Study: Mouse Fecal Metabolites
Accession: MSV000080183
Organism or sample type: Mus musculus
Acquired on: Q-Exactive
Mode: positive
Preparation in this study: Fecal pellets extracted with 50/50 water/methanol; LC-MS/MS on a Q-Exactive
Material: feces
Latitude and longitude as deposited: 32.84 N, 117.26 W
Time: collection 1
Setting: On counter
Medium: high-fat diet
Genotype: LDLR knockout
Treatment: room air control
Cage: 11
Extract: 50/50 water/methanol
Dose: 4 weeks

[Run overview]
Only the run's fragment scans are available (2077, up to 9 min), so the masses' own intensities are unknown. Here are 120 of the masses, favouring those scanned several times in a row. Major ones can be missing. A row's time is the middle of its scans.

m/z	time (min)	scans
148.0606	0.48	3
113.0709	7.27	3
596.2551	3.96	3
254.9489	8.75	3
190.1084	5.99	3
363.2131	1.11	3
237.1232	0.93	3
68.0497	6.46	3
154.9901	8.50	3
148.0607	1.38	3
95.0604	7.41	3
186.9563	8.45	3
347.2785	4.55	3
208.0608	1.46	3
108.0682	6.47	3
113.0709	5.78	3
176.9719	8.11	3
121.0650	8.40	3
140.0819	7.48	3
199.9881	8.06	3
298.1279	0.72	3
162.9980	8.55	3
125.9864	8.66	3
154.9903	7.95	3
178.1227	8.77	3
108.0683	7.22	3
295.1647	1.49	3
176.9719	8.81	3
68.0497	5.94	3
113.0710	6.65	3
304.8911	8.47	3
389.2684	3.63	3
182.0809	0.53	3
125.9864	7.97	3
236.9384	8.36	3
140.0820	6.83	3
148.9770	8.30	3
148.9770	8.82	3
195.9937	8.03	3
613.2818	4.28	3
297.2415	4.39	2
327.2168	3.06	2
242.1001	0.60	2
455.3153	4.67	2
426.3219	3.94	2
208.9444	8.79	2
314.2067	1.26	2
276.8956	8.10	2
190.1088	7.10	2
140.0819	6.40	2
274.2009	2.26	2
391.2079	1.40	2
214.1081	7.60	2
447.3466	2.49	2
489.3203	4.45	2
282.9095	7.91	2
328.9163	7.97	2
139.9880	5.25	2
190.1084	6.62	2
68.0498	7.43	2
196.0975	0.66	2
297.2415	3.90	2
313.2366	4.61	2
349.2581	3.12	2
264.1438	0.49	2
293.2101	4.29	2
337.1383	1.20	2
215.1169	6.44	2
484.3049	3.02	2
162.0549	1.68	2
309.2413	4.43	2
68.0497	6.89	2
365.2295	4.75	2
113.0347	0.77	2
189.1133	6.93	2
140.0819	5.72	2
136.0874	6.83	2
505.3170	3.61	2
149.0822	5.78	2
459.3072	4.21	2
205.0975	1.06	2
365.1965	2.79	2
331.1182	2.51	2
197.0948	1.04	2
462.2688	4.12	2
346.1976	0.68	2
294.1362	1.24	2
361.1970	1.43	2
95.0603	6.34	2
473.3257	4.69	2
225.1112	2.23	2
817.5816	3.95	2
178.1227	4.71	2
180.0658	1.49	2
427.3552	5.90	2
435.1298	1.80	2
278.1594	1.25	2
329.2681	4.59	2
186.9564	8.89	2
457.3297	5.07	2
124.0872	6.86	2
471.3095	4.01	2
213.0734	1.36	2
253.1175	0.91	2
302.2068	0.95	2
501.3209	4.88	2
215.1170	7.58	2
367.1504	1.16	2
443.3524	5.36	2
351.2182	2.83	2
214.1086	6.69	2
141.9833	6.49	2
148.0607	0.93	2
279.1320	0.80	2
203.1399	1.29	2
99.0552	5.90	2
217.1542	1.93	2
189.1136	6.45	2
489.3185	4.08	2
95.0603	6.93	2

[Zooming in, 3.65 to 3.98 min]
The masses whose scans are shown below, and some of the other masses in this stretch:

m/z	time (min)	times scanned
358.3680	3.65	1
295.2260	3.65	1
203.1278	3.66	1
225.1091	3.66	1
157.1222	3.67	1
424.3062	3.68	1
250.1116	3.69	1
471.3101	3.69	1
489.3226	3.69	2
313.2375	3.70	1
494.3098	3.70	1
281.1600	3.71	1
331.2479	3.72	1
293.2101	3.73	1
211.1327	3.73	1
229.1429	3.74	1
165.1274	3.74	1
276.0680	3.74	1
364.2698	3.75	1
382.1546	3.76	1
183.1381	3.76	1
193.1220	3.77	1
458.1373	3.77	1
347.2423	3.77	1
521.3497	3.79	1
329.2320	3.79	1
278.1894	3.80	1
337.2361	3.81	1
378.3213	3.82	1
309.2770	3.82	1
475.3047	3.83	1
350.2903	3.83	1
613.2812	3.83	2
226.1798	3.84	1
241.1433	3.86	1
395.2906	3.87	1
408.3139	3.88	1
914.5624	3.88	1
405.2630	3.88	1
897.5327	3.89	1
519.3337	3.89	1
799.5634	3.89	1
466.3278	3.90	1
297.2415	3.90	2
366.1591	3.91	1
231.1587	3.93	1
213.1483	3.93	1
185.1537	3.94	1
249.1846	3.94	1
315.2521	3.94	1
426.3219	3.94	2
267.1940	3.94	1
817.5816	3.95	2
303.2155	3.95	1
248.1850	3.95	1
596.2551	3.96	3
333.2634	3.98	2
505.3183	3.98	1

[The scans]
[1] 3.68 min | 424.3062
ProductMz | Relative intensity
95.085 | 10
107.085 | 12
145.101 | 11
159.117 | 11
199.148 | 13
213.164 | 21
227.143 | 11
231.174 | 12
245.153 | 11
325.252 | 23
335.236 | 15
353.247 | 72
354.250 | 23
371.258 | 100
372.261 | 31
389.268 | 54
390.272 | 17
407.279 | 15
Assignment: [M+NH4]+ of C24H38O5; probably 3-alpha-7-beta-12-keto, CC(CCC(=O)O)C1CCC2C3C(O)CC4CC(O)CCC4(C)C3CC(=O)C12C or a near isomer. Likely class: Steroids and steroid derivatives.
Assigned peaks: m/z 95.085 C7H11+ | m/z 107.085 C8H11+ | m/z 145.101 C11H13+ | m/z 159.117 C12H15+ | m/z 199.148 C15H19+ | m/z 213.164 C16H21+ | m/z 227.143 C16H19O+ | m/z 231.174 C16H23O+ | m/z 325.252 C23H33O+ | m/z 335.236 C24H31O+ | m/z 353.247 C24H33O2+ | m/z 371.258 C24H35O3+ (loss of 2 H2O + NH3) | m/z 389.268 C24H37O4+ (loss of H2O + NH3) | m/z 407.279 C24H39O5+ (loss of NH3)
Possible structures for C24H38O5 [M+NH4]+ (probability): 3-alpha-7-beta-12-keto, CC(CCC(=O)O)C1CCC2C3C(O)CC4CC(O)CCC4(C)C3CC(=O)C12C: 47% | CC(CCC(=O)O)C1CCC2C3C(=O)C(O)C4CC(O)CCC4(C)C3CCC12C: 5% | 3alpha,12beta-Dihydroxy-11-oxo-5beta-cholan-24-oic Acid, CC(CCC(=O)O)C1CCC2C3CCC4CC(O)CCC4(C)C3C(=O)C(O)C12C: 4% | CC(CCC(=O)O)C1CCC2C3OC(=O)CC4CC(O)CCC4(C)C3CCC12C: 3% | CC(CCC(=O)O)C1CC(=O)C2C3CCC4CC(O)CCC4(C)C3CC(O)C12C: 3% | other: 38%

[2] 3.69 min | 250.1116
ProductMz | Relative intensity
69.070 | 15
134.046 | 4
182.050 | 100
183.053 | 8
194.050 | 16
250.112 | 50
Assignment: Tentatively N-(3-methylbut-2-enyl)-2-methylsulfanyl-7H-purin-6-amine, CSc1nc(NCC=C(C)C)c2[nH]cnc2n1 (C11H15N5S, [M+H]+).
Assigned peaks: m/z 69.070 C5H9+ | m/z 182.050 C6H8N5S+ (loss of C5H8) | m/z 194.050 C7H8N5S+ (loss of C4H8) | m/z 250.112 C11H16N5S+ precursor
Possible structures for C11H15N5S [M+H]+ (probability): N-(3-methylbut-2-enyl)-2-methylsulfanyl-7H-purin-6-amine, CSc1nc(NCC=C(C)C)c2[nH]cnc2n1: 68% | other: 32%

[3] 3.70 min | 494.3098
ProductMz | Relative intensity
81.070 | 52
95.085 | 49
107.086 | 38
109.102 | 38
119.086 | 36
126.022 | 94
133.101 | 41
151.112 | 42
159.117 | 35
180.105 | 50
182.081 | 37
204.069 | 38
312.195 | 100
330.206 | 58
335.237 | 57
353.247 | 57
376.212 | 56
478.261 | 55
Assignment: Tentative composition C27H44NO7+. A better scan would help confirm this.
Assigned peaks: m/z 81.070 C6H9+ | m/z 95.085 C7H11+ | m/z 107.086 C8H11+ | m/z 109.102 C8H13+ | m/z 119.086 C9H11+ | m/z 133.101 C10H13+ | m/z 151.112 C10H15O+ | m/z 159.117 C12H15+ | m/z 182.081 C9H12NO3+ | m/z 330.206 C20H28NO3+ | m/z 335.237 C24H31O+ | m/z 353.247 C24H33O2+ | m/z 376.212 C21H30NO5+

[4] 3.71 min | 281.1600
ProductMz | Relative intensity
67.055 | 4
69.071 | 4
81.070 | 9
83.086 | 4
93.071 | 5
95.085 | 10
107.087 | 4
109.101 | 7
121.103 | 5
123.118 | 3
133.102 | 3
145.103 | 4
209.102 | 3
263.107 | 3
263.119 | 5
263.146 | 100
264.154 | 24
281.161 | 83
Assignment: Tentative composition C12H26NO4S+. The selected precursor is its M+1 isotope peak.

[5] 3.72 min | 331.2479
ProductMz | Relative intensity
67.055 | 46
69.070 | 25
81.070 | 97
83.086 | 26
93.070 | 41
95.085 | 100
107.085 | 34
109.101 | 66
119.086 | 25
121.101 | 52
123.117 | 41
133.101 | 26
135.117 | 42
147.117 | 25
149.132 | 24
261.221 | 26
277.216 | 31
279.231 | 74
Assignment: Ion C18H35O5+, likely [M+H]+ of C18H34O5; structure open.
Assigned peaks: m/z 67.055 C5H7+ | m/z 69.070 C5H9+ | m/z 81.070 C6H9+ | m/z 83.086 C6H11+ | m/z 93.070 C7H9+ | m/z 95.085 C7H11+ | m/z 107.085 C8H11+ | m/z 109.101 C8H13+ | m/z 119.086 C9H11+ | m/z 121.101 C9H13+ | m/z 123.117 C9H15+ | m/z 133.101 C10H13+ | m/z 135.117 C10H15+ | m/z 147.117 C11H15+ | m/z 149.132 C11H17+ | m/z 277.216 C18H29O2+ (loss of 3 H2O)

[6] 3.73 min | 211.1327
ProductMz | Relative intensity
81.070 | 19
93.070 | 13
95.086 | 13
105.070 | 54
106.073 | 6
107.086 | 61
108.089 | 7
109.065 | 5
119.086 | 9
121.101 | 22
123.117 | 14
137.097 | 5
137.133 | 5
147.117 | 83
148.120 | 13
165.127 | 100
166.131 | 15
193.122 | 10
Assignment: Ion C12H19O3+, likely [M+H]+ of C12H18O3; structure open.
Assigned peaks: m/z 81.070 C6H9+ | m/z 93.070 C7H9+ | m/z 95.086 C7H11+ | m/z 105.070 C8H9+ | m/z 107.086 C8H11+ | m/z 109.065 C7H9O+ | m/z 119.086 C9H11+ (loss of C3H8O3) | m/z 121.101 C9H13+ (loss of C3H6O3) | m/z 123.117 C9H15+ (loss of C3H4O3) | m/z 137.097 C9H13O+ (loss of C3H6O2) | m/z 137.133 C10H17+ (loss of C2H2O3) | m/z 147.117 C11H15+ (loss of CH2O2 + H2O) | m/z 165.127 C11H17O+ (loss of CH2O2) | m/z 193.122 C12H17O2+ (loss of H2O)

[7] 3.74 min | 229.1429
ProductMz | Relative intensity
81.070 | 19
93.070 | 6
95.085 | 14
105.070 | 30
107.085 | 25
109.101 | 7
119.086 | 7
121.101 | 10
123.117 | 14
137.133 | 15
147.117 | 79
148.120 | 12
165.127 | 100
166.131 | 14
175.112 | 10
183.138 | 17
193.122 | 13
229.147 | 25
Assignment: Tentatively the lipid FA 12:2;O2 (C12H20O4, [M+H]+).
Assigned peaks: m/z 81.070 C6H9+ | m/z 93.070 C7H9+ | m/z 95.085 C7H11+ | m/z 105.070 C8H9+ | m/z 107.085 C8H11+ | m/z 109.101 C8H13+ | m/z 119.086 C9H11+ | m/z 121.101 C9H13+ | m/z 123.117 C9H15+ | m/z 137.133 C10H17+ (loss of C2H4O4) | m/z 147.117 C11H15+ | m/z 165.127 C11H17O+ (loss of CH2O2 + H2O) | m/z 175.112 C12H15O+ (loss of 3 H2O) | m/z 183.138 C11H19O2+ (loss of CH2O2) | m/z 193.122 C12H17O2+ (loss of 2 H2O)

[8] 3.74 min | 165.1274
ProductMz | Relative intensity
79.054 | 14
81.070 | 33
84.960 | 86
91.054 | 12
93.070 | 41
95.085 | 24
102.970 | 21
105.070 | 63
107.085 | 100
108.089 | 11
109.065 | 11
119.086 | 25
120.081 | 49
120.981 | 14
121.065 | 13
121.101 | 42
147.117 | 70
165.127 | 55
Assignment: Losses from the precursor: H2O to 147.117, C2H6O to 119.086, C4H8 to 109.065. Fragments with one fitting formula: 147.117 C11H15+, 121.101 C9H13+, 120.081 C8H10N+, 119.086 C9H11+, 107.085 C8H11+, 105.070 C8H9+, 95.085 C7H11+, 93.070 C7H9+, 91.054 C7H7+, 81.070 C6H9+, 79.054 C6H7+. Often a marker: 120.081 (phenylalanine immonium); isomers are possible. Formula: undetermined. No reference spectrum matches.

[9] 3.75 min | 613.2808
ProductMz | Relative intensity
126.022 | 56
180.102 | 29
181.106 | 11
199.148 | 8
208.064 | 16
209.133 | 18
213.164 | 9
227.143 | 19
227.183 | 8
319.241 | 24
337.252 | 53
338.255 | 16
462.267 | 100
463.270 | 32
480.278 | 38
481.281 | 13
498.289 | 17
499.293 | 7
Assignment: Tentatively 3-Sulfocholyltaurine, CC(CCC(=O)NCCS(=O)(=O)O)C1CCC2C3C(O)CC4CC(OS(=O)(=O)O)CCC4(C)C3CC(O)C12C or a related isomer (C26H45NO10S2, [M+NH4]+). Likely class: Steroids and steroid derivatives.
Assigned peaks: m/z 126.022 C2H8NO3S+ | m/z 180.102 C10H14NO2+ | m/z 199.148 C15H19+ | m/z 208.064 C7H14NO4S+ | m/z 213.164 C16H21+ | m/z 227.143 C16H19O+ | m/z 227.183 C14H27S+ | m/z 498.289 C23H48NO6S2+
Possible structures for C26H45NO10S2 [M+NH4]+ (probability): 3-Sulfocholyltaurine, CC(CCC(=O)NCCS(=O)(=O)O)C1CCC2C3C(O)CC4CC(OS(=O)(=O)O)CCC4(C)C3CC(O)C12C: 28% | CC(CCC(=O)NCCS(=O)(=O)O)C1CCC2C3C(OS(=O)(=O)O)CC4CC(O)CCC4(C)C3CC(O)C12C: 14% | CC(CCC(=O)NCCS(=O)(=O)O)C1CCC2C3C(O)CC4CC(O)CCC4(C)C3CC(OS(=O)(=O)O)C12C (in silico): 3% | other: 55%

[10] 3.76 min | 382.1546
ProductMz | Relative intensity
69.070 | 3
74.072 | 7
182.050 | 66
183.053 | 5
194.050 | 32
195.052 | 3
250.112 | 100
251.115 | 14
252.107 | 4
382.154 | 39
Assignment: [M+H]+ of C16H23N5O4S, probably CSc1nc(NCC=C(C)C)c2ncn(C3OC(CO)C(O)C3O)c2n1. Likely class: Purine nucleosides.
Assigned peaks: m/z 250.112 C11H16N5S+ (piece *n1cnc2c(NCC=C(C)C)nc(SC)nc21) | m/z 382.154 C16H24N5O4S+ precursor
Possible structures for C16H23N5O4S [M+H]+ (probability): CSc1nc(NCC=C(C)C)c2ncn(C3OC(CO)C(O)C3O)c2n1: 75% | other: 25%

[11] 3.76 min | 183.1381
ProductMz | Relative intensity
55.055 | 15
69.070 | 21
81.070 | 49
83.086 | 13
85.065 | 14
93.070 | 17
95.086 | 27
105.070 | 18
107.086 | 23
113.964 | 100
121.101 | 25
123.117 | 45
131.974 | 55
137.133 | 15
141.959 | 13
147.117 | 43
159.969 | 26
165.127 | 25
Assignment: Composition C11H19O2+; not identified further.
Assigned peaks: m/z 55.055 C4H7+ | m/z 69.070 C5H9+ | m/z 81.070 C6H9+ | m/z 83.086 C6H11+ | m/z 85.065 C5H9O+ (loss of C6H10O) | m/z 93.070 C7H9+ (loss of C4H10O2) | m/z 95.086 C7H11+ (loss of C4H8O2) | m/z 105.070 C8H9+ | m/z 107.086 C8H11+ (loss of C3H8O2) | m/z 121.101 C9H13+ (loss of C2H6O2) | m/z 123.117 C9H15+ (loss of C2H4O2) | m/z 137.133 C10H17+ (loss of CH2O2) | m/z 147.117 C11H15+ (loss of 2 H2O) | m/z 165.127 C11H17O+ (loss of H2O)

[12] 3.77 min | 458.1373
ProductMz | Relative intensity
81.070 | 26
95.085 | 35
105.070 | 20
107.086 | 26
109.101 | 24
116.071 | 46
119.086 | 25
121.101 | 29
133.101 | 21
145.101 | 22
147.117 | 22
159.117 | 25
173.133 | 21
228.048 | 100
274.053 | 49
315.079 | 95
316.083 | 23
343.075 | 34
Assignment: Fragments with one fitting formula: 173.133 C13H17+, 159.117 C12H15+, 147.117 C11H15+, 145.101 C11H13+, 133.101 C10H13+, 121.101 C9H13+, 119.086 C9H11+, 116.071 C5H10NO2+, 109.101 C8H13+, 107.086 C8H11+, 105.070 C8H9+, 95.085 C7H11+, 81.070 C6H9+. Formula candidates: C22H24N3O6S+, score 0.13. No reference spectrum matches.

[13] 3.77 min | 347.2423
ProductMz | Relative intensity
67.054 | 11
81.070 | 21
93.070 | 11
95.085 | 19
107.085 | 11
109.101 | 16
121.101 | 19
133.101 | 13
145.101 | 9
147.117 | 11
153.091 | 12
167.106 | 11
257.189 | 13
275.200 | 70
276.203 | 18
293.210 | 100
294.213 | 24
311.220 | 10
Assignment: Ion C18H35O6+, likely [M+H]+ of C18H34O6; structure open. Likely class: Fatty Acyls.
Assigned peaks: m/z 67.054 C5H7+ | m/z 81.070 C6H9+ | m/z 93.070 C7H9+ | m/z 95.085 C7H11+ | m/z 107.085 C8H11+ | m/z 109.101 C8H13+ | m/z 121.101 C9H13+ | m/z 133.101 C10H13+ | m/z 145.101 C11H13+ | m/z 147.117 C11H15+ | m/z 153.091 C9H13O2+ | m/z 167.106 C10H15O2+ | m/z 257.189 C18H25O+ | m/z 275.200 C18H27O2+ | m/z 293.210 C18H29O3+ (loss of 3 H2O) | m/z 311.220 C18H31O4+ (loss of 2 H2O)

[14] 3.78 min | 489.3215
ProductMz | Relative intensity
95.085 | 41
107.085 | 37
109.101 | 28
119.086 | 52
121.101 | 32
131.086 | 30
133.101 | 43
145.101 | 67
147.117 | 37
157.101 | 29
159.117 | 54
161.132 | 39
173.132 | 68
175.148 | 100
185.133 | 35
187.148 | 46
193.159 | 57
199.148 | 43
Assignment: Composition C29H45O6+; not identified further.
Assigned peaks: m/z 95.085 C7H11+ | m/z 107.085 C8H11+ | m/z 109.101 C8H13+ | m/z 119.086 C9H11+ | m/z 121.101 C9H13+ | m/z 131.086 C10H11+ | m/z 133.101 C10H13+ | m/z 145.101 C11H13+ | m/z 147.117 C11H15+ | m/z 157.101 C12H13+ | m/z 159.117 C12H15+ | m/z 161.132 C12H17+ | m/z 173.132 C13H17+ | m/z 175.148 C13H19+ | m/z 185.133 C14H17+ | m/z 187.148 C14H19+ | m/z 193.159 C13H21O+ | m/z 199.148 C15H19+
Possible structures for C29H44O6 [M+H]+ (probability): CC1(C)CCC2(C(=O)O)CCC3=C(CCC4C3(C)CCC3C4(C)CC(O)C(O)C3(C)C(=O)O)C2C1: 21% | other: 79%

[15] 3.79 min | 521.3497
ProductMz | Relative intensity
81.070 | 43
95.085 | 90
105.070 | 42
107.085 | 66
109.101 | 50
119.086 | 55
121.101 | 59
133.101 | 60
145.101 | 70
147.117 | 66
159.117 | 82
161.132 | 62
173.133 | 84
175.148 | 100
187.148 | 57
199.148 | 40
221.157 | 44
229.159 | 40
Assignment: Ion C30H49O7+, likely [M+H]+ of C30H48O7; structure open.
Assigned peaks: m/z 81.070 C6H9+ | m/z 95.085 C7H11+ | m/z 105.070 C8H9+ | m/z 107.085 C8H11+ | m/z 109.101 C8H13+ | m/z 119.086 C9H11+ | m/z 121.101 C9H13+ | m/z 133.101 C10H13+ | m/z 145.101 C11H13+ | m/z 147.117 C11H15+ | m/z 159.117 C12H15+ | m/z 161.132 C12H17+ | m/z 173.133 C13H17+ | m/z 175.148 C13H19+ | m/z 187.148 C14H19+ | m/z 199.148 C15H19+ | m/z 229.159 C16H21O+

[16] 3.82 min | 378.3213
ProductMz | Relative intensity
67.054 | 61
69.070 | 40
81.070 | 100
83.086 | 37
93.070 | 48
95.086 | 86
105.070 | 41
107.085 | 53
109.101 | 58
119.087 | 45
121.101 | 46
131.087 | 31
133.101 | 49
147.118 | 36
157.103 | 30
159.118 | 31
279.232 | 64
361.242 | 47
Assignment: Tentative composition C20H44NO5+.
Assigned peaks: m/z 67.054 C5H7+ | m/z 69.070 C5H9+ | m/z 81.070 C6H9+ | m/z 83.086 C6H11+ | m/z 93.070 C7H9+ | m/z 95.086 C7H11+ | m/z 105.070 C8H9+ | m/z 107.085 C8H11+ | m/z 109.101 C8H13+ | m/z 119.087 C9H11+ | m/z 121.101 C9H13+ | m/z 133.101 C10H13+ | m/z 279.232 C18H31O2+

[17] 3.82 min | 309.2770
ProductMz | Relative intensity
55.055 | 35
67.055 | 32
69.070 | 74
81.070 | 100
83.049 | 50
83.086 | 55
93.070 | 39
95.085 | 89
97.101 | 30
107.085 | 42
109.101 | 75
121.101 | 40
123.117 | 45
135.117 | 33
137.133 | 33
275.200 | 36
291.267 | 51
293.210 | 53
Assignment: Composition C20H37O2+; not identified further.
Assigned peaks: m/z 55.055 C4H7+ | m/z 67.055 C5H7+ | m/z 69.070 C5H9+ | m/z 81.070 C6H9+ | m/z 83.049 C5H7O+ | m/z 83.086 C6H11+ | m/z 93.070 C7H9+ | m/z 95.085 C7H11+ | m/z 97.101 C7H13+ | m/z 107.085 C8H11+ | m/z 109.101 C8H13+ | m/z 121.101 C9H13+ | m/z 123.117 C9H15+ | m/z 135.117 C10H15+ | m/z 137.133 C10H17+ | m/z 291.267 C20H35O+ (loss of H2O)

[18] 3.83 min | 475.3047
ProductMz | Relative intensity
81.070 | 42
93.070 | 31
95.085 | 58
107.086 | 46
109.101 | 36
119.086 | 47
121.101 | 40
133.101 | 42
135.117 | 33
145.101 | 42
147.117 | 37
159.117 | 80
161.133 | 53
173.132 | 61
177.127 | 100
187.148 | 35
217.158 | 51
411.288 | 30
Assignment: Losses from the precursor: CH2O2 + H2O to 411.288. Fragments with one fitting formula: 161.133 C12H17+, 147.117 C11H15+, 145.101 C11H13+, 135.117 C10H15+, 133.101 C10H13+, 121.101 C9H13+, 119.086 C9H11+, 109.101 C8H13+, 107.086 C8H11+, 95.085 C7H11+, 93.070 C7H9+, 81.070 C6H9+. Formula: undetermined. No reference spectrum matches.

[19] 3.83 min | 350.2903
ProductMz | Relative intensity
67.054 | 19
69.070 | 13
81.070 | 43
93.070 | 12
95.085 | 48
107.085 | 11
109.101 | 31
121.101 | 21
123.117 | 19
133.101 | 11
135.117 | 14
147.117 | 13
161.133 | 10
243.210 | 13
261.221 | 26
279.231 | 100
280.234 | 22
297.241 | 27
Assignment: Ion C18H40NO5+, likely [M+NH4]+ of C18H36O5; structure open. Likely class: Fatty Acyls.
Assigned peaks: m/z 67.054 C5H7+ | m/z 69.070 C5H9+ | m/z 81.070 C6H9+ | m/z 93.070 C7H9+ | m/z 95.085 C7H11+ | m/z 107.085 C8H11+ | m/z 109.101 C8H13+ | m/z 121.101 C9H13+ | m/z 123.117 C9H15+ | m/z 133.101 C10H13+ | m/z 135.117 C10H15+ | m/z 147.117 C11H15+ | m/z 161.133 C12H17+ | m/z 261.221 C18H29O+ | m/z 279.231 C18H31O2+ | m/z 297.241 C18H33O3+ (loss of 2 H2O + NH3)
Possible structures for C18H36O5 [M+NH4]+ (probability): Isophloionolic acid, O=C(O)CCCCCCCC(O)C(O)CCCCCCCCO: 19% | other: 81%

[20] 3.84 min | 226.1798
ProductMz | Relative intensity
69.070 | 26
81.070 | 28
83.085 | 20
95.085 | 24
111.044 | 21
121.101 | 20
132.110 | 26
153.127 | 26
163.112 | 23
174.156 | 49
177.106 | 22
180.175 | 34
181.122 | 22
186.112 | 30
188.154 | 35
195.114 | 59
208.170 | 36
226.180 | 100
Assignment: Composition C13H24NO2+; not identified further. A better scan would help confirm this.
Assigned peaks: m/z 69.070 C5H9+ | m/z 81.070 C6H9+ | m/z 83.085 C6H11+ | m/z 95.085 C7H11+ | m/z 111.044 C6H7O2+ | m/z 121.101 C9H13+ | m/z 153.127 C10H17O+ (loss of C3H7NO) | m/z 163.112 C11H15O+ | m/z 180.175 C12H22N+ (loss of CH2O2) | m/z 181.122 C11H17O2+ (loss of C2H7N) | m/z 208.170 C13H22NO+ (loss of H2O) | m/z 226.180 C13H24NO2+ precursor

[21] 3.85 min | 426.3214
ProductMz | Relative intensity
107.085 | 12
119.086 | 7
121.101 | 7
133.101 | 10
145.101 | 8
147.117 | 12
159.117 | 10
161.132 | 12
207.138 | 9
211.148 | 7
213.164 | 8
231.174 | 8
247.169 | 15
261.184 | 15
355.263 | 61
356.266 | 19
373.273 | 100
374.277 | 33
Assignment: [M+NH4]+ of C24H40O5; probably cholic acid, CC(CCC(=O)O)C1CCC2C3C(O)CC4CC(O)CCC4(C)C3CC(O)C12C or a near isomer. Likely class: Steroids and steroid derivatives.
Assigned peaks: m/z 107.085 C8H11+ | m/z 119.086 C9H11+ | m/z 121.101 C9H13+ | m/z 133.101 C10H13+ | m/z 145.101 C11H13+ | m/z 147.117 C11H15+ | m/z 159.117 C12H15+ | m/z 161.132 C12H17+ | m/z 207.138 C13H19O2+ | m/z 211.148 C16H19+ | m/z 213.164 C16H21+ | m/z 231.174 C16H23O+ | m/z 355.263 C24H35O2+ | m/z 373.273 C24H37O3+ (loss of 2 H2O + NH3)
Possible structures for C24H40O5 [M+NH4]+ (probability): cholic acid, CC(CCC(=O)O)C1CCC2C3C(O)CC4CC(O)CCC4(C)C3CC(O)C12C: 28% | Muricholic acid, CC(CCC(=O)O)C1CCC2C3C(O)C(O)C4CC(O)CCC4(C)C3CCC12C: 16% | 1,3,12-Trihydroxycholan-24-oic acid, CC(CCC(=O)O)C1CCC2C3CCC4CC(O)CC(O)C4(C)C3CC(O)C12C: 5% | avicholic acid, CC(CCC(=O)O)C1C(O)CC2C3C(O)CC4CC(O)CCC4(C)C3CCC21C: 4% | 6a,12a-Dihydroxylithocholic acid, CC(CCC(=O)O)C1CCC2C3CC(O)C4CC(O)CCC4(C)C3CC(O)C12C: 4% | other: 43%

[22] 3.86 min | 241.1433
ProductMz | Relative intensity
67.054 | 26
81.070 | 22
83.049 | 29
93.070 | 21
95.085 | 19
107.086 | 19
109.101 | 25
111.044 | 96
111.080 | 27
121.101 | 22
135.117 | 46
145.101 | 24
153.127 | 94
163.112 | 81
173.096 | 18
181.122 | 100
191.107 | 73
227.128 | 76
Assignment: Ion C13H21O4+, likely [M+H]+ of C13H20O4; structure open.
Assigned peaks: m/z 67.054 C5H7+ | m/z 81.070 C6H9+ | m/z 83.049 C5H7O+ | m/z 93.070 C7H9+ | m/z 95.085 C7H11+ | m/z 107.086 C8H11+ | m/z 109.101 C8H13+ | m/z 111.044 C6H7O2+ | m/z 111.080 C7H11O+ | m/z 121.101 C9H13+ | m/z 135.117 C10H15+ | m/z 145.101 C11H13+ | m/z 153.127 C10H17O+ (loss of C3H4O3) | m/z 163.112 C11H15O+ (loss of C2H6O3) | m/z 173.096 C12H13O+ | m/z 181.122 C11H17O2+ (loss of C2H4O2) | m/z 191.107 C12H15O2+ | m/z 227.128 C12H19O4+ (loss of CH2)
Possible structures for C13H20O4 [M+H]+ (probability): methyl 7-(3-hydroxy-5-oxocyclopenten-1-yl)heptanoate, COC(=O)CCCCCCC1=CC(O)CC1=O: 9% | methyl 7-(2,5-dioxocyclopentyl)heptanoate, COC(=O)CCCCCCC1C(=O)CCC1=O: 9% | methyl 7-(2-methyl-5-oxo-2H-furan-4-yl)heptanoate, COC(=O)CCCCCCC1=CC(C)OC1=O: 4% | methyl 7-(4-hydroxy-5-oxocyclopenten-1-yl)heptanoate, COC(=O)CCCCCCC1=CCC(O)C1=O: 4% | other: 74%

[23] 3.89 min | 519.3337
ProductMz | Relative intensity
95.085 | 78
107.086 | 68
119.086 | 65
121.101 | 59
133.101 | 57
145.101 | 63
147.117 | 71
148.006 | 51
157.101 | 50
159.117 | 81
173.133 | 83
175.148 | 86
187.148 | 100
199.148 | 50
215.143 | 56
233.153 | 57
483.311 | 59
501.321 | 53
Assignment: Tentative composition C30H47O7+.
Assigned peaks: m/z 95.085 C7H11+ | m/z 107.086 C8H11+ | m/z 119.086 C9H11+ | m/z 121.101 C9H13+ | m/z 133.101 C10H13+ | m/z 145.101 C11H13+ | m/z 147.117 C11H15+ | m/z 157.101 C12H13+ | m/z 159.117 C12H15+ | m/z 173.133 C13H17+ | m/z 175.148 C13H19+ | m/z 187.148 C14H19+ | m/z 199.148 C15H19+ | m/z 215.143 C15H19O+ | m/z 233.153 C15H21O2+ | m/z 483.311 C30H43O5+ (loss of 2 H2O) | m/z 501.321 C30H45O6+ (loss of H2O)

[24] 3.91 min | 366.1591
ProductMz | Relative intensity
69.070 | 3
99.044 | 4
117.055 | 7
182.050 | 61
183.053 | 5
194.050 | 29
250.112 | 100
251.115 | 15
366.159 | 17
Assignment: Ion C16H24N5O3S+, likely [M+H]+ of C16H23N5O3S; structure open. Likely class: Purine nucleosides.
Assigned peaks: m/z 99.044 C5H7O2+ | m/z 117.055 C5H9O3+ | m/z 182.050 C6H8N5S+ | m/z 194.050 C7H8N5S+ | m/z 250.112 C11H16N5S+ | m/z 366.159 C16H24N5O3S+ precursor
Possible structures for C16H23N5O3S [M+H]+ (probability): CSc1nc(NCC=C(C)C)c2ncn(C3CC(O)C(CO)O3)c2n1 (in silico): 19% | other: 81%

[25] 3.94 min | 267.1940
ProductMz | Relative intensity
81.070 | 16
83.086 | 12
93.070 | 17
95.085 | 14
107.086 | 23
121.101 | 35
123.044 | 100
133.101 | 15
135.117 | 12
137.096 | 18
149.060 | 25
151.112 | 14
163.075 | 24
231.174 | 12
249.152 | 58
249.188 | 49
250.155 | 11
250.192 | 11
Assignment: Composition C16H27O3+; not identified further.
Assigned peaks: m/z 81.070 C6H9+ | m/z 83.086 C6H11+ | m/z 93.070 C7H9+ | m/z 95.085 C7H11+ | m/z 107.086 C8H11+ | m/z 121.101 C9H13+ | m/z 123.044 C7H7O2+ | m/z 133.101 C10H13+ | m/z 135.117 C10H15+ | m/z 137.096 C9H13O+ | m/z 151.112 C10H15O+ | m/z 231.174 C16H23O+ (loss of 2 H2O)

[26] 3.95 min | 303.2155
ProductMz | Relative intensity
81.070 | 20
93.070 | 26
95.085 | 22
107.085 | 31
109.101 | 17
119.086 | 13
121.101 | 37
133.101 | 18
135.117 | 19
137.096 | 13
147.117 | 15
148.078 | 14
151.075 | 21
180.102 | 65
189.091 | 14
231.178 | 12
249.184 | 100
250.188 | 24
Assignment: Ion C16H31O5+, likely [M+H]+ of C16H30O5; structure open. Likely class: Fatty Acyls.
Assigned peaks: m/z 81.070 C6H9+ | m/z 93.070 C7H9+ | m/z 95.085 C7H11+ | m/z 107.085 C8H11+ | m/z 109.101 C8H13+ | m/z 119.086 C9H11+ | m/z 121.101 C9H13+ | m/z 133.101 C10H13+ | m/z 135.117 C10H15+ | m/z 137.096 C9H13O+ | m/z 147.117 C11H15+ | m/z 151.075 C9H11O2+ | m/z 249.184 C16H25O2+ (loss of 3 H2O)

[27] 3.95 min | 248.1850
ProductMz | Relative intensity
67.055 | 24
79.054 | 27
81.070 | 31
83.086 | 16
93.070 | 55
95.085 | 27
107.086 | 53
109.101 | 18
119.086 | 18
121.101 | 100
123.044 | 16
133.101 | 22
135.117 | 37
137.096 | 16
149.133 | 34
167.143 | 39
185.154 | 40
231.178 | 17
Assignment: Ion C12H26NO4+, likely [M+NH4]+ of C12H22O4; structure open.
Assigned peaks: m/z 67.055 C5H7+ | m/z 79.054 C6H7+ | m/z 81.070 C6H9+ | m/z 83.086 C6H11+ | m/z 93.070 C7H9+ | m/z 95.085 C7H11+ | m/z 107.086 C8H11+ | m/z 109.101 C8H13+ | m/z 119.086 C9H11+ | m/z 121.101 C9H13+ | m/z 123.044 C7H7O2+ | m/z 133.101 C10H13+ | m/z 135.117 C10H15+ | m/z 137.096 C9H13O+ | m/z 149.133 C11H17+ | m/z 167.143 C11H19O+ | m/z 185.154 C11H21O2+ (loss of CH5NO2)

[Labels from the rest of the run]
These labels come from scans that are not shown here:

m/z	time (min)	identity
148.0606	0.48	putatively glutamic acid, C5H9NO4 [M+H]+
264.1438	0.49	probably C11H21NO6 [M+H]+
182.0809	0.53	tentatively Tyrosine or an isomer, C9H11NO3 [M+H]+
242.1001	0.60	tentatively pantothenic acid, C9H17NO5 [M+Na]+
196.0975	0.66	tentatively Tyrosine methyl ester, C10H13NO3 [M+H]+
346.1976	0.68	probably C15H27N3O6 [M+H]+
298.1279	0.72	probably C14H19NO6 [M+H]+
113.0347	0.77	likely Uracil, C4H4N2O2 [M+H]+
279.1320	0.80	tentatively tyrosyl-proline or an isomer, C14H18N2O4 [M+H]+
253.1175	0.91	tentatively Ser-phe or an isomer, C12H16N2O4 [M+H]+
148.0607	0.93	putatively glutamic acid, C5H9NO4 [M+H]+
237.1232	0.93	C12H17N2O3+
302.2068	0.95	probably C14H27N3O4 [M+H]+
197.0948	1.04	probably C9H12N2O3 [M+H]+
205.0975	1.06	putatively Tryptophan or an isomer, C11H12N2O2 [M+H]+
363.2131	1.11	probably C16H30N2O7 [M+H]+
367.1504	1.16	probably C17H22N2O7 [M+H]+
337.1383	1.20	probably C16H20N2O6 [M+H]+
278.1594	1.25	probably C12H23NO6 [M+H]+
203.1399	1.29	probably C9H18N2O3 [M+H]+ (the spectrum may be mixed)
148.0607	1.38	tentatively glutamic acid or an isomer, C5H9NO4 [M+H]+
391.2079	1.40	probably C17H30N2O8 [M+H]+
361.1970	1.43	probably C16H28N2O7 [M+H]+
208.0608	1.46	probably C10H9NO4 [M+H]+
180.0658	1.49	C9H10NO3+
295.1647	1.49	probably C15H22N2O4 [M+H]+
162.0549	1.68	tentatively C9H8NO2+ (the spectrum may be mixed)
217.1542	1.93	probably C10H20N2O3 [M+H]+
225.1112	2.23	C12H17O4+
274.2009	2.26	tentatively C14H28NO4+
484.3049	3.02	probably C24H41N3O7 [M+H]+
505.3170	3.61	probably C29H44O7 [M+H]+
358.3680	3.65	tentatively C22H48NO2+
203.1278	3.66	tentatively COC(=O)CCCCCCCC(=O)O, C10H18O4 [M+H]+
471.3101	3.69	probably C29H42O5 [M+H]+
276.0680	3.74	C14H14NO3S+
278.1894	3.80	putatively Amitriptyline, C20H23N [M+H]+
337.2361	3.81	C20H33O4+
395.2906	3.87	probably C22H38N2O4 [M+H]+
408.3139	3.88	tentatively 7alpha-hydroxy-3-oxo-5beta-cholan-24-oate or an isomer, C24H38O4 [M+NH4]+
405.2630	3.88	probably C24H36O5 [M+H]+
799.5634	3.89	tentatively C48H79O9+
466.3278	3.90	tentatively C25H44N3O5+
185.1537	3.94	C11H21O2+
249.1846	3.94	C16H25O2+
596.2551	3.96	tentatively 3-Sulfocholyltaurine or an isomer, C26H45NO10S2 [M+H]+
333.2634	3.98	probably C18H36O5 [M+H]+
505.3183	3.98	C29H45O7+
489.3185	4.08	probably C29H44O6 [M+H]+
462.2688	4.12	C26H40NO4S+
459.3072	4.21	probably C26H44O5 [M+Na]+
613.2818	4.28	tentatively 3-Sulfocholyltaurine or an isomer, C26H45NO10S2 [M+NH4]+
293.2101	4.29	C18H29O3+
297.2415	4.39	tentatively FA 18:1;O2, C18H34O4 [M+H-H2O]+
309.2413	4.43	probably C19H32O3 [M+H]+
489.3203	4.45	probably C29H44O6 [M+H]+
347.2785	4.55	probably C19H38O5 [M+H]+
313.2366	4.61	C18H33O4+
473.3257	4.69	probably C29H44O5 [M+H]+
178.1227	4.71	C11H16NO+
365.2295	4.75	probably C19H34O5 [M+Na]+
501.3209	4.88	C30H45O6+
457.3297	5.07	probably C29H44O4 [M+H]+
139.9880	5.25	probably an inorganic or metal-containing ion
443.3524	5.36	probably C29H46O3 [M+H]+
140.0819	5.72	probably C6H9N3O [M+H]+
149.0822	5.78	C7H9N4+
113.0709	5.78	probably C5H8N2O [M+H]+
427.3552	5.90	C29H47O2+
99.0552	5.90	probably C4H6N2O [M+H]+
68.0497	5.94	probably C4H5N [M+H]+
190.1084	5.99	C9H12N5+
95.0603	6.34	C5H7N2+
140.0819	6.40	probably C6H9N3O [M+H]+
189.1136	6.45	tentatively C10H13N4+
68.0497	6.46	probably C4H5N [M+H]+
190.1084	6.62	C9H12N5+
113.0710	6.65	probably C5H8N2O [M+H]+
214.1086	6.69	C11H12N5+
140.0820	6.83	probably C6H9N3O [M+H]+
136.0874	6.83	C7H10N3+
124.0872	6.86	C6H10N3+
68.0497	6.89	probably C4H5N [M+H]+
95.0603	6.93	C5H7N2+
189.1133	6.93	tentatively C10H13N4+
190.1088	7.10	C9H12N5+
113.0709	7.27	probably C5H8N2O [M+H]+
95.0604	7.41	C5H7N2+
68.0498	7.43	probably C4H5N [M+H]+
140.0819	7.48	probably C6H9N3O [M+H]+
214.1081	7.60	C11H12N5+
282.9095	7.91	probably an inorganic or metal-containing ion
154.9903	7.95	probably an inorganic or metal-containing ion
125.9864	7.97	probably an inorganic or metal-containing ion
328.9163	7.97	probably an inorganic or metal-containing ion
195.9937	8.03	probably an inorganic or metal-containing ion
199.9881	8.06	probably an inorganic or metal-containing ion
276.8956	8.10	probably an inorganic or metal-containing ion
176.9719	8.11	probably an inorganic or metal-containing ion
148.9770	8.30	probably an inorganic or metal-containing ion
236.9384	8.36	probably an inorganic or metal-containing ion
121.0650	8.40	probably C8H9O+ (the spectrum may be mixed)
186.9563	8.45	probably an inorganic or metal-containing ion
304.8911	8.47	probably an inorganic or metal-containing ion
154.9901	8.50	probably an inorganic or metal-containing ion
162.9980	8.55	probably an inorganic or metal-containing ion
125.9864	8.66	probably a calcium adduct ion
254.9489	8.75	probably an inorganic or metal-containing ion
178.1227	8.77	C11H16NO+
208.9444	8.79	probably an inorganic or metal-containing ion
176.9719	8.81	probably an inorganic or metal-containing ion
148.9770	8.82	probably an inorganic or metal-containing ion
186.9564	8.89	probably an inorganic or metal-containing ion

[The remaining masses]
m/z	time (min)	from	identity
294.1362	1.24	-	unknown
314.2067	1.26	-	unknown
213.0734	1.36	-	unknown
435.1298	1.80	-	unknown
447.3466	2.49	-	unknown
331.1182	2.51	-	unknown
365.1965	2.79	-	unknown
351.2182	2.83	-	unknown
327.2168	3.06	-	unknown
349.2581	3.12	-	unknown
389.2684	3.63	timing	probably [M+H-H2O]+ of the molecule that gives 424.3062 (likely 3-alpha-7-beta-12-keto or an isomer)
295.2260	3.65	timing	probably [M+H-2H2O]+ of the molecule that gives 331.2479 (C18H34O5)
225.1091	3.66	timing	probably [M+Na]+ of the molecule that gives 203.1278 (tentatively COC(=O)CCCCCCCC(=O)O)
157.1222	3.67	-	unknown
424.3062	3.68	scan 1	likely 3-alpha-7-beta-12-keto or an isomer, C24H38O5 [M+NH4]+
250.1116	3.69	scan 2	tentatively N-(3-methylbut-2-enyl)-2-methylsulfanyl-7H-purin-6-amine, C11H15N5S [M+H]+
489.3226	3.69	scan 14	C29H45O6+
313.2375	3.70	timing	probably [M+H-H2O]+ of the molecule that gives 331.2479 (C18H34O5)
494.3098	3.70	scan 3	tentatively C27H44NO7+
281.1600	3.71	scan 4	perhaps an isotope peak of C12H26NO4S+
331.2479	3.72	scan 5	probably C18H34O5 [M+H]+
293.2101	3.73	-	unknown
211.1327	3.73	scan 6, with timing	probably [M+H-H2O]+ of the molecule that gives 229.1429 (tentatively FA 12:2;O2)
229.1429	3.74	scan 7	tentatively FA 12:2;O2, C12H20O4 [M+H]+
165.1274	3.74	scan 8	unknown
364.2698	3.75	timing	probably [M+NH4]+ of the molecule that gives 347.2423 (C18H34O6)
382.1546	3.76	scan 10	likely CSc1nc(NCC=C(C)C)c2ncn(C3OC(CO)C(O)C3O)c2n1, C16H23N5O4S [M+H]+
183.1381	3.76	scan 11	C11H19O2+
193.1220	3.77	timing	probably [M+H-2H2O]+ of the molecule that gives 229.1429 (tentatively FA 12:2;O2)
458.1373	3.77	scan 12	unknown
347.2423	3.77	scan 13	probably C18H34O6 [M+H]+
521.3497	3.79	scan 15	probably C30H48O7 [M+H]+
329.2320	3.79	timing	probably [M+H-H2O]+ of the molecule that gives 347.2423 (C18H34O6)
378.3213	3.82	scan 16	tentatively C20H44NO5+
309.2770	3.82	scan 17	C20H37O2+
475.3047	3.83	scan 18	unknown
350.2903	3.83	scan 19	probably C18H36O5 [M+NH4]+
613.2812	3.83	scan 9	tentatively 3-Sulfocholyltaurine or an isomer, C26H45NO10S2 [M+NH4]+
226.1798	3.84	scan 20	probably C13H24NO2+
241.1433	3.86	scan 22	probably C13H20O4 [M+H]+
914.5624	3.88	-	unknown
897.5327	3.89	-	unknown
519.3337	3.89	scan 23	tentatively C30H47O7+
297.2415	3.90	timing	probably [M+H-2H2O]+ of the molecule that gives 350.2903 (C18H36O5)
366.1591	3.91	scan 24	probably C16H23N5O3S [M+H]+
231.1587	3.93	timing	probably [M+H]+ of the molecule that gives 248.1850 (C12H22O4)
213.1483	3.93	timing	probably [M+H-H2O]+ of the molecule that gives 248.1850 (C12H22O4)
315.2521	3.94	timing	probably [M+H-H2O]+ of the molecule that gives 333.2634 (C18H36O5)
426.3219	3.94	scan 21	likely cholic acid or an isomer, C24H40O5 [M+NH4]+
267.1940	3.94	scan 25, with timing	probably [M+H-2H2O]+ of the molecule that gives 303.2155 (C16H30O5)
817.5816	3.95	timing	probably [2M+H]+ of the molecule that gives 426.3219 (likely cholic acid or an isomer)
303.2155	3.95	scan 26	probably C16H30O5 [M+H]+
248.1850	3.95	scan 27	probably C12H22O4 [M+NH4]+
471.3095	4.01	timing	probably [M+H-H2O]+ of the molecule that gives 489.3185 (C29H44O6)
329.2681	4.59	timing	probably [M+H-H2O]+ of the molecule that gives 347.2785 (C19H38O5)
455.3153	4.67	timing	probably [M+H-H2O]+ of the molecule that gives 473.3257 (C29H44O5)
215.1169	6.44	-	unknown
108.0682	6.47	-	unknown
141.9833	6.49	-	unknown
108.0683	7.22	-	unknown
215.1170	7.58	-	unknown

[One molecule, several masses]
- At 3.66 min, 2 masses probably come from one molecule, tentatively COC(=O)CCCCCCCC(=O)O (C10H18O4): 203.1278 [M+H]+ and 225.1091 [M+Na]+.
- At 3.68 min, 2 masses probably come from one molecule, likely 3-alpha-7-beta-12-keto or an isomer (C24H38O5): 424.3062 [M+NH4]+ and 389.2684 [M+H-H2O]+.
- At 3.72 min, 3 masses probably come from one molecule, C18H34O5: 331.2479 [M+H]+, 313.2375 [M+H-H2O]+ and 295.2260 [M+H-2H2O]+.
- At 3.74 min, 3 masses probably come from one molecule, tentatively FA 12:2;O2 (C12H20O4): 229.1429 [M+H]+, 211.1327 [M+H-H2O]+ and 193.1220 [M+H-2H2O]+.
- At 3.77 min, 3 masses probably come from one molecule, C18H34O6: 347.2423 [M+H]+, 364.2698 [M+NH4]+ and 329.2320 [M+H-H2O]+.
- At 3.83 min, 2 masses probably come from one molecule, C18H36O5: 350.2903 [M+NH4]+ and 297.2415 [M+H-2H2O]+.
- At 3.94 min, 2 masses probably come from one molecule, likely cholic acid or an isomer (C24H40O5): 426.3219 [M+NH4]+ and 817.5816 [2M+H]+.
- At 3.95 min, 2 masses probably come from one molecule, C16H30O5: 303.2155 [M+H]+ and 267.1940 [M+H-2H2O]+.
- At 3.95 min, 3 masses probably come from one molecule, C12H22O4: 248.1850 [M+NH4]+, 231.1587 [M+H]+ and 213.1483 [M+H-H2O]+.
- At 3.98 min, 2 masses probably come from one molecule, C18H36O5: 333.2634 [M+H]+ and 315.2521 [M+H-H2O]+.
- At 4.08 min, 2 masses probably come from one molecule, C29H44O6: 489.3185 [M+H]+ and 471.3095 [M+H-H2O]+.
- At 4.55 min, 2 masses probably come from one molecule, C19H38O5: 347.2785 [M+H]+ and 329.2681 [M+H-H2O]+.
- At 4.69 min, 2 masses probably come from one molecule, C29H44O5: 473.3257 [M+H]+ and 455.3153 [M+H-H2O]+.